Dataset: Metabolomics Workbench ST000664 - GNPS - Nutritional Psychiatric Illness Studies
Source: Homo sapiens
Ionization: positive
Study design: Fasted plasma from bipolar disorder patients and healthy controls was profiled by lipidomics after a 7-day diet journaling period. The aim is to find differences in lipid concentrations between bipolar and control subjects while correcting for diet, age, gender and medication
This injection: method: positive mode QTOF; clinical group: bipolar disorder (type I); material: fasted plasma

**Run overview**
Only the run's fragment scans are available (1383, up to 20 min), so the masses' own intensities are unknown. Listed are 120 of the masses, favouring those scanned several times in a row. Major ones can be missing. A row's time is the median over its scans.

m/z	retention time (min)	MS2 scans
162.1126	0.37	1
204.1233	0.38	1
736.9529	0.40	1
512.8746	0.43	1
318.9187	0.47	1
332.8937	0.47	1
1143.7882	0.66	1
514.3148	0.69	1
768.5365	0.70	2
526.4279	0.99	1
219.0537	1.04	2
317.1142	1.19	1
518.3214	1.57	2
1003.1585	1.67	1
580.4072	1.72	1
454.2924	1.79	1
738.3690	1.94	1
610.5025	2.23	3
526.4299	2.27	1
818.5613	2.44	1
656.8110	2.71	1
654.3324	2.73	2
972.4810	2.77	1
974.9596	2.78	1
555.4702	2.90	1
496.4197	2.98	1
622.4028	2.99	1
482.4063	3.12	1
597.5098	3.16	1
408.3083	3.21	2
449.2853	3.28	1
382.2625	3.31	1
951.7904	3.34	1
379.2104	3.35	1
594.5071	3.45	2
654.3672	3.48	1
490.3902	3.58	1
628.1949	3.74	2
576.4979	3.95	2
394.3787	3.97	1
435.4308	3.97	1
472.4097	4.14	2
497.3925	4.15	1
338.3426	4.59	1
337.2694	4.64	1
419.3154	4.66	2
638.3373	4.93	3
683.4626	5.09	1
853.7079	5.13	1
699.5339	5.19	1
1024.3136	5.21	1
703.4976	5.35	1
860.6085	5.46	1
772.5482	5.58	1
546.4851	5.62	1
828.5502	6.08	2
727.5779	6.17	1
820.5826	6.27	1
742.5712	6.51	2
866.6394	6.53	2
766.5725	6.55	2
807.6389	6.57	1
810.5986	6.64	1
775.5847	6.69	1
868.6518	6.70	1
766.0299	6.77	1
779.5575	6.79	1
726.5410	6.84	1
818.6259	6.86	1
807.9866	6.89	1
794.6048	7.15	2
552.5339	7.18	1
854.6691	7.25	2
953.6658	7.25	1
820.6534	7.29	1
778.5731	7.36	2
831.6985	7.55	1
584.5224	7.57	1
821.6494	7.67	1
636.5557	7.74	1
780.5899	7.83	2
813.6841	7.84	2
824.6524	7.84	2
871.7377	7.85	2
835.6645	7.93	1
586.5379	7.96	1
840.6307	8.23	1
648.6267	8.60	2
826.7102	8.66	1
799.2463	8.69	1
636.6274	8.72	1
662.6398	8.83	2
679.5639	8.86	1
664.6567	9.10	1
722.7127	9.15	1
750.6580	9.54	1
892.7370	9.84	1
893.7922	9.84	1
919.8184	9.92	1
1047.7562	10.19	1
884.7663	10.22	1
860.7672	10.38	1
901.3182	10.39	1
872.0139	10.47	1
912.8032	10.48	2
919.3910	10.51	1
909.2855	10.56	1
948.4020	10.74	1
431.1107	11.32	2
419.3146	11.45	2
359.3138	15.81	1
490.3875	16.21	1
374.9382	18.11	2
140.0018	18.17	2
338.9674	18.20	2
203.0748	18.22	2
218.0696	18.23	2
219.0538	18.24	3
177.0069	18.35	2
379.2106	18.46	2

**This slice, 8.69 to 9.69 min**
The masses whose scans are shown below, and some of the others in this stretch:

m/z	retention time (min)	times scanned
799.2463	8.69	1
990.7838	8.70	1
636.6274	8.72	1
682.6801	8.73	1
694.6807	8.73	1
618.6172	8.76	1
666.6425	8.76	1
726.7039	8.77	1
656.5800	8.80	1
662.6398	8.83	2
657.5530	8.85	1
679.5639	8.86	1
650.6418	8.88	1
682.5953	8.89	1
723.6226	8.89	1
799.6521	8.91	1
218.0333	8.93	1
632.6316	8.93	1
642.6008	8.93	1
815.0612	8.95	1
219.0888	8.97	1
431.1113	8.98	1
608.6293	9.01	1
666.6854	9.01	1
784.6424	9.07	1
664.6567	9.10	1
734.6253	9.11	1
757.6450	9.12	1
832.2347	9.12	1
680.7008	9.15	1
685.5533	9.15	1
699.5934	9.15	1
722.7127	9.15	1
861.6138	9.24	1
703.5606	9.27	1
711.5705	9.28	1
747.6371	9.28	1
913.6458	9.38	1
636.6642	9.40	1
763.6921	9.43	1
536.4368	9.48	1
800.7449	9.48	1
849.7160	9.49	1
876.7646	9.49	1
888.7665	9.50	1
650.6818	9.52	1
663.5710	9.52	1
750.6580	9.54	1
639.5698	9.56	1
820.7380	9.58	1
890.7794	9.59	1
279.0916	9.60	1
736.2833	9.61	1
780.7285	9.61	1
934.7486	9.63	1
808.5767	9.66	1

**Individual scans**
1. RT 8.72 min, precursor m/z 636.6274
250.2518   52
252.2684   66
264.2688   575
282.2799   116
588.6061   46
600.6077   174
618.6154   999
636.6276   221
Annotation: [M+H]+ of Cer 18:1;O2/23:0, C41H81NO3 (rule-based lipid annotation). Double-bond positions are not determined.
Fragment ions:
  636.6276 = C41H82NO3+ precursor
  618.6154 = C41H80NO2+
  600.6077 = C41H78NO+
  588.6061 = C40H78NO+
  282.2799 = C18H36NO+
  264.2688 = C18H34N+
  252.2684 = C17H34N+
  250.2518 = C17H32N+

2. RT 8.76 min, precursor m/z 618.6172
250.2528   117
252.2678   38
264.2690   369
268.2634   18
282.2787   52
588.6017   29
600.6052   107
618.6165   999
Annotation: Appears at about the same time as scan 1, and together they fit one molecule, C41H81NO3, as [M+H]+ there and [M+H-H2O]+ here. So this ion is probably C41H80NO2+.
Fragment ions:
  618.6165 = C41H80NO2+ precursor
  600.6052 = C41H78NO+
  282.2787 = C18H36NO+
  268.2634 = C17H34NO+
  264.2690 = C18H34N+
  252.2678 = C17H34N+
  250.2528 = C17H32N+

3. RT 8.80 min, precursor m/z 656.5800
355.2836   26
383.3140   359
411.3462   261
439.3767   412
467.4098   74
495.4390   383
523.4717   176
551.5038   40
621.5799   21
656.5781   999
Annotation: triacylglycerol; TG 36:0; C39H74O6; [M+NH4]+.
Fragment ions:
  656.5781 = C39H78NO6+ precursor
  551.5038 = C35H67O4+
  523.4717 = C33H63O4+
  495.4390 = C31H59O4+
  467.4098 = C29H55O4+
  439.3767 = C27H51O4+
  411.3462 = C25H47O4+
  383.3140 = C23H43O4+
  355.2836 = C21H39O4+

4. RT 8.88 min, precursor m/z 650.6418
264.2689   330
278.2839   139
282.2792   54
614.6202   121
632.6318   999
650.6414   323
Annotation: Fragments are those of a ceramide. Mass fits Cer 42:1;O2, C42H83NO3, as [M+H]+.
Fragment ions:
  650.6414 = C42H84NO3+ precursor
  632.6318 = C42H82NO2+
  614.6202 = C42H80NO+
  282.2792 = C18H36NO+
  278.2839 = C19H36N+
  264.2689 = C18H34N+

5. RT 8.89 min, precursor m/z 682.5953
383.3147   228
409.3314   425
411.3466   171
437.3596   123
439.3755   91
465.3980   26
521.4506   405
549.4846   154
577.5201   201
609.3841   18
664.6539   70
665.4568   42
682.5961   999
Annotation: Lipid: TG 38:1 (C41H76O6, [M+NH4]+).
Fragment ions:
  682.5961 = C41H80NO6+ precursor
  577.5201 = C37H69O4+
  549.4846 = C35H65O4+
  439.3755 = C27H51O4+
  437.3596 = C27H49O4+
  411.3466 = C25H47O4+
  409.3314 = C25H45O4+
  383.3147 = C23H43O4+

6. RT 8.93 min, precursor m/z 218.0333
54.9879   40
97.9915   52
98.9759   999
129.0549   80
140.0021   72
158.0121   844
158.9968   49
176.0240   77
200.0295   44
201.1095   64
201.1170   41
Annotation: Probably not a sample metabolite as such: calcium adduct ion, CaC6H12NO5+. (p = 0.62)

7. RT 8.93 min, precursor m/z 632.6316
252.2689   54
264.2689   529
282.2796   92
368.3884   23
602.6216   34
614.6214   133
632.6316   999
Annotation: Comes out with scan 4, and the two masses fit one molecule, C42H83NO3, as [M+H]+ there and [M+H-H2O]+ here. That would make the ion C42H82NO2+.
Fragment ions:
  632.6316 = C42H82NO2+ precursor
  614.6214 = C42H80NO+
  602.6216 = C41H80NO+
  368.3884 = C24H50NO+
  282.2796 = C18H36NO+
  264.2689 = C18H34N+
  252.2689 = C17H34N+

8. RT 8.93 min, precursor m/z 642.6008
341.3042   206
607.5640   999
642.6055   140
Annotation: diacylglycerol; DG 18:0_18:0; C39H76O5; [M+NH4]+.
Fragment ions:
  642.6055 = C39H80NO5+ precursor
  607.5640 = C39H75O4+
  341.3042 = C21H41O3+

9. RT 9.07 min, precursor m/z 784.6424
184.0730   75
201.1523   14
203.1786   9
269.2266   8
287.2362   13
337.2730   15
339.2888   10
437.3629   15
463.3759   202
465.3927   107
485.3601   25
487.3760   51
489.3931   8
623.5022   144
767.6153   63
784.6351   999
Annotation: [M+NH4]+ of TG 46:6, C49H82O6 (rule-based lipid annotation).
Fragment ions:
  767.6153 = C49H83O6+
  623.5022 = C41H67O4+
  489.3931 = C31H53O4+
  487.3760 = C31H51O4+
  485.3601 = C31H49O4+
  465.3927 = C29H53O4+
  463.3759 = C29H51O4+
  437.3629 = C27H49O4+
  339.2888 = C21H39O3+
  337.2730 = C21H37O3+
  287.2362 = C20H31O+
  269.2266 = C20H29+
  203.1786 = C15H23+

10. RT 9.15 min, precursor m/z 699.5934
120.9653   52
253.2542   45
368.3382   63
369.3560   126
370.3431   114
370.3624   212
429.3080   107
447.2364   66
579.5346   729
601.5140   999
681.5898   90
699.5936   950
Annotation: Likely inorganic or metal-containing ion. (p = 0.80)

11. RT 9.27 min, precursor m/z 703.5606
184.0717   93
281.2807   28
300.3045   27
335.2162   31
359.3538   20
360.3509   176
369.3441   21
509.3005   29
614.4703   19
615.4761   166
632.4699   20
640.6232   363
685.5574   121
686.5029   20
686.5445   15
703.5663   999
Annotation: Best ion formula, uncertain: C45H76NaO4+. This ion alone may not settle the call.

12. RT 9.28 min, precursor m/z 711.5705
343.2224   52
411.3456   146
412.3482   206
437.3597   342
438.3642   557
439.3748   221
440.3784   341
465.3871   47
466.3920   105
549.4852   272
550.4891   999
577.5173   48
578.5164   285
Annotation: Best ion formula, uncertain: C47H76NaO3+. This ion alone may not settle the call. Much of the strong signal is not assigned to this ion.

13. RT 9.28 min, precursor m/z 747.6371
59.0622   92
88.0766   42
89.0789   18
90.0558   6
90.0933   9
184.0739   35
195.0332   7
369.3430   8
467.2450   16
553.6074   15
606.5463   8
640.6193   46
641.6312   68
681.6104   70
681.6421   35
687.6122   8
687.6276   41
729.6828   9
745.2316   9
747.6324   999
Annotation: Best ion formula, uncertain: C42H88N2O6P+. A better scan would help confirm this.

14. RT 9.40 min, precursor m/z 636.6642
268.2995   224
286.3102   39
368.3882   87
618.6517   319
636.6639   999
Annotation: [M+H]+ of C42H85NO2; a weak lead is N-[(2S,3R)-3-hydroxyoctadecan-2-yl]tetracosanamide, CCCCCCCCCCCCCCCCCCCCCCCC(=O)NC(C)C(O)CCCCCCCCCCCCCCC or something close to it. (p = 0.53).
Fragment ions:
  636.6639 = C42H86NO2+ precursor
  618.6517 = C42H84NO+
  368.3882 = C24H50NO+
  286.3102 = C18H40NO+
  268.2995 = C18H38N+

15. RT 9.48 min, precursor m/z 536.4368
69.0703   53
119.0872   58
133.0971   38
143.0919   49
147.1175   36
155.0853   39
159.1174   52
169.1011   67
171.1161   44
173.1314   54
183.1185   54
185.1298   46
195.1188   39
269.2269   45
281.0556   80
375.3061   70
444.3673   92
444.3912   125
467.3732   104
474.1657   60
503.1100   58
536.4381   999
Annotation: By mass alone: 169.1011 C13H13+, 159.1174 C12H15+, 155.0853 C12H11+, 147.1175 C11H15+, 143.0919 C5H11N4O+, 69.0703 C5H9+. No formula scored well. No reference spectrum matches.

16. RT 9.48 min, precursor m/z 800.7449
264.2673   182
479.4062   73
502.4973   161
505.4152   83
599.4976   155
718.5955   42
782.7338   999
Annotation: Likely formula C52H97NO4 ([M+H]+, ion C52H98NO4+). (p = 0.88).
Fragment ions:
  782.7338 = C52H96NO3+
  502.4973 = C34H64NO+
  479.4062 = C30H55O4+
  264.2673 = C18H34N+
Ranked candidates for C52H97NO4 [M+H]+:
  CCCCCC=CCC=CCCCCCCCC(=O)OCC(NC(=O)CCCCCCCCCCCCCCC)C(O)C=CCCCCCCCCCCCCC (in silico) (18%)
  other (82%)

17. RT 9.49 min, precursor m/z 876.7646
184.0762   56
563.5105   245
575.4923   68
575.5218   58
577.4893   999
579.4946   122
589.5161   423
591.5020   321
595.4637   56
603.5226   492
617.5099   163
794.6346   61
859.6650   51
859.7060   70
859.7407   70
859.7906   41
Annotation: No formula scored well. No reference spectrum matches. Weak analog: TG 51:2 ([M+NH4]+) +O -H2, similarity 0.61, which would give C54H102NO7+.

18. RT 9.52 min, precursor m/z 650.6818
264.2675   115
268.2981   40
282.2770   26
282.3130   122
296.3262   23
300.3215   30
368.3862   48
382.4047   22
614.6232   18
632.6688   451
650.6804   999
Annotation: Likely formula C43H87NO2 ([M+H]+, ion C43H88NO2+). A better scan would help confirm this. (p = 0.86).
Fragment ions:
  650.6804 = C43H88NO2+ precursor
  632.6688 = C43H86NO+
  382.4047 = C25H52NO+
  368.3862 = C24H50NO+
  268.2981 = C18H38N+
  264.2675 = C18H34N+
Ranked candidates for C43H87NO2 [M+H]+:
  CCCCCCCCCCCCCCCCCCCCCCCC(=O)NC(CC)C(O)CCCCCCCCCCCCCCC (in silico) (7%)
  CCCCCCCCCCCCCCCCCCCCCCCC(=O)NC(C)C(O)CCCCCCCCCCCCCCCC (in silico) (6%)
  other (87%)

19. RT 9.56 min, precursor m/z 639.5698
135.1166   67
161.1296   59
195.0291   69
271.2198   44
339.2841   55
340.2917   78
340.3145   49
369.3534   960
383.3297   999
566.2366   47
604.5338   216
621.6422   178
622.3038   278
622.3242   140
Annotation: Likely formula C43H74O3 ([M+H]+, ion C43H75O3+). (p = 0.71). Likely class: Steroids and steroid derivatives.
Fragment ions:
  383.3297 = C27H43O+
  369.3534 = C27H45+
  135.1166 = C10H15+
Ranked candidates for C43H74O3 [M+H]+:
  CCCCCCCCCCCCCCCC(=O)OC1CCC2(C)C(=CC(=O)C3C2CCC2(C)C(C(C)CCCC(C)C)CCC32)C1 (in silico) (11%)
  CCCCCCCCCCCCCCCC(=O)OC1CCC2(C)C(CCC3=C4C(=O)CC(C(C)CCCC(C)C)C4(C)CCC32)C1 (6%)
  CCCCCCCCCCCCCCCC(=O)OC1CCC2(C)C(=CCC3C2CCC2(C)C(C(C)C(=O)CCC(C)C)CCC32)C1 (4%)
  other (79%)

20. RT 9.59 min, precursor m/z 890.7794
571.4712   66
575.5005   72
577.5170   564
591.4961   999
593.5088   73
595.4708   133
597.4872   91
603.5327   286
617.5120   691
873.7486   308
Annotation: Best ion formula, uncertain: C55H104NO7+.
Fragment ions:
  873.7486 = C55H101O7+
  617.5120 = C39H69O5+
  603.5327 = C39H71O4+
  591.4961 = C37H67O5+
  577.5170 = C37H69O4+
  575.5005 = C37H67O4+

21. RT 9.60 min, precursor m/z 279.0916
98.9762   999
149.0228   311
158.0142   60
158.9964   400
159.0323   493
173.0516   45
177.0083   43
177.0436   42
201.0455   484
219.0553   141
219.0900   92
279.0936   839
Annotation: Likely metal adduct ion. (p = 0.56)

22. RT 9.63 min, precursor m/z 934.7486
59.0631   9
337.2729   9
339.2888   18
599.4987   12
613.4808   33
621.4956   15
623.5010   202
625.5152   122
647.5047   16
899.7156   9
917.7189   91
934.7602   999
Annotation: Likely formula C59H96O7 ([M+NH4]+, ion C59H100NO7+). (p = 0.89). Likely class: Glycerolipids.
Fragment ions:
  934.7602 = C59H100NO7+ precursor
  917.7189 = C59H97O7+
  899.7156 = C59H95O6+
  647.5047 = C43H67O4+
  625.5152 = C41H69O4+
  623.5010 = C41H67O4+
  613.4808 = C39H65O5+
  339.2888 = C21H39O3+
  337.2729 = C21H37O3+

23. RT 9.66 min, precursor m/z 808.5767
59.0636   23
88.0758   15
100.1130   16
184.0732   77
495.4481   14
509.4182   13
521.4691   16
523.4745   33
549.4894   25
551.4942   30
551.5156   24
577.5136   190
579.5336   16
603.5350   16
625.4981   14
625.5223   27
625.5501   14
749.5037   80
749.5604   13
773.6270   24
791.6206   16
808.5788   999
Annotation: Mass differences fit C3H9N to 749.5037. By mass alone: 100.1130 C6H14N+, 88.0758 C4H10NO+. No formula scored well. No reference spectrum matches.

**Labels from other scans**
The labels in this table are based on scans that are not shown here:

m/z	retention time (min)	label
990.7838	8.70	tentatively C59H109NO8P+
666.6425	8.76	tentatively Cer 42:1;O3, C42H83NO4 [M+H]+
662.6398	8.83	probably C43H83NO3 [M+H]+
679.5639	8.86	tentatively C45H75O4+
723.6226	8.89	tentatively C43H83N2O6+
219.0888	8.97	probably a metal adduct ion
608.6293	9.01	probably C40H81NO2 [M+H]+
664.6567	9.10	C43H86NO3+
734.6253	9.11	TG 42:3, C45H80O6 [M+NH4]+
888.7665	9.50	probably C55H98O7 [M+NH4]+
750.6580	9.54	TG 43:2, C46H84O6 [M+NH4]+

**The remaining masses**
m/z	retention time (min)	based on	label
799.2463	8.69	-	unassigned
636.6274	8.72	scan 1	Cer 18:1;O2/23:0, C41H81NO3 [M+H]+
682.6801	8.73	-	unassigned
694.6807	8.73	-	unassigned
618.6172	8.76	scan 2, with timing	probably [M+H-H2O]+ of the molecule that gives 636.6274 (Cer 18:1;O2/23:0)
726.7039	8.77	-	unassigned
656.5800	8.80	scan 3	TG 36:0, C39H74O6 [M+NH4]+
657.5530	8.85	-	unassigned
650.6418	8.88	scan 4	Cer 42:1;O2, C42H83NO3 [M+H]+
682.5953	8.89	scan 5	TG 38:1, C41H76O6 [M+NH4]+
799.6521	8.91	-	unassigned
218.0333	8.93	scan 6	probably a calcium adduct ion
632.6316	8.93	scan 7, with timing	probably [M+H-H2O]+ of the molecule that gives 650.6418 (Cer 42:1;O2)
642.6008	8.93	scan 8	DG 18:0_18:0, C39H76O5 [M+NH4]+
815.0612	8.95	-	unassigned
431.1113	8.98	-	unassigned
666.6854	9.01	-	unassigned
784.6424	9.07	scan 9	TG 46:6, C49H82O6 [M+NH4]+
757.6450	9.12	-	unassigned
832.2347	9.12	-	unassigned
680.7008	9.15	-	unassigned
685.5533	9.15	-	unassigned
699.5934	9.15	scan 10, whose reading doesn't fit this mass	unassigned
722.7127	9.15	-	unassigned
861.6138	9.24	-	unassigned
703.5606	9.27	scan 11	tentatively C45H76NaO4+
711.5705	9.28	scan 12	tentatively C47H76NaO3+ (the spectrum may be mixed)
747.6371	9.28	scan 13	tentatively C42H88N2O6P+
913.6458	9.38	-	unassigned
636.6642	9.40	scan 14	tentatively N-[(2S,3R)-3-hydroxyoctadecan-2-yl]tetracosanamide or an isomer, C42H85NO2 [M+H]+
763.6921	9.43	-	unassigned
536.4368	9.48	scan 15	unassigned
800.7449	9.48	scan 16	probably C52H97NO4 [M+H]+
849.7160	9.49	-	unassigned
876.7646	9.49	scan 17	unassigned
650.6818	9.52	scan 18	probably C43H87NO2 [M+H]+
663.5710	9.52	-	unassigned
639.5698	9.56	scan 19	probably C43H74O3 [M+H]+
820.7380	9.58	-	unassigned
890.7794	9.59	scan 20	tentatively C55H104NO7+
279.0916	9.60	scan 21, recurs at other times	probably a metal adduct ion (perhaps background, or a peak's tail)
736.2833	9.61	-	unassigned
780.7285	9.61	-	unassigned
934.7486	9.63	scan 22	probably C59H96O7 [M+NH4]+
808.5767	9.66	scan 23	unassigned

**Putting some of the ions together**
- At 8.72 min, 2 masses probably come from one molecule, Cer 18:1;O2/23:0 (C41H81NO3): 636.6274 [M+H]+ and 618.6172 [M+H-H2O]+.
- At 8.88 min, 2 masses probably come from one molecule, Cer 42:1;O2 (C42H83NO3): 650.6418 [M+H]+ and 632.6316 [M+H-H2O]+.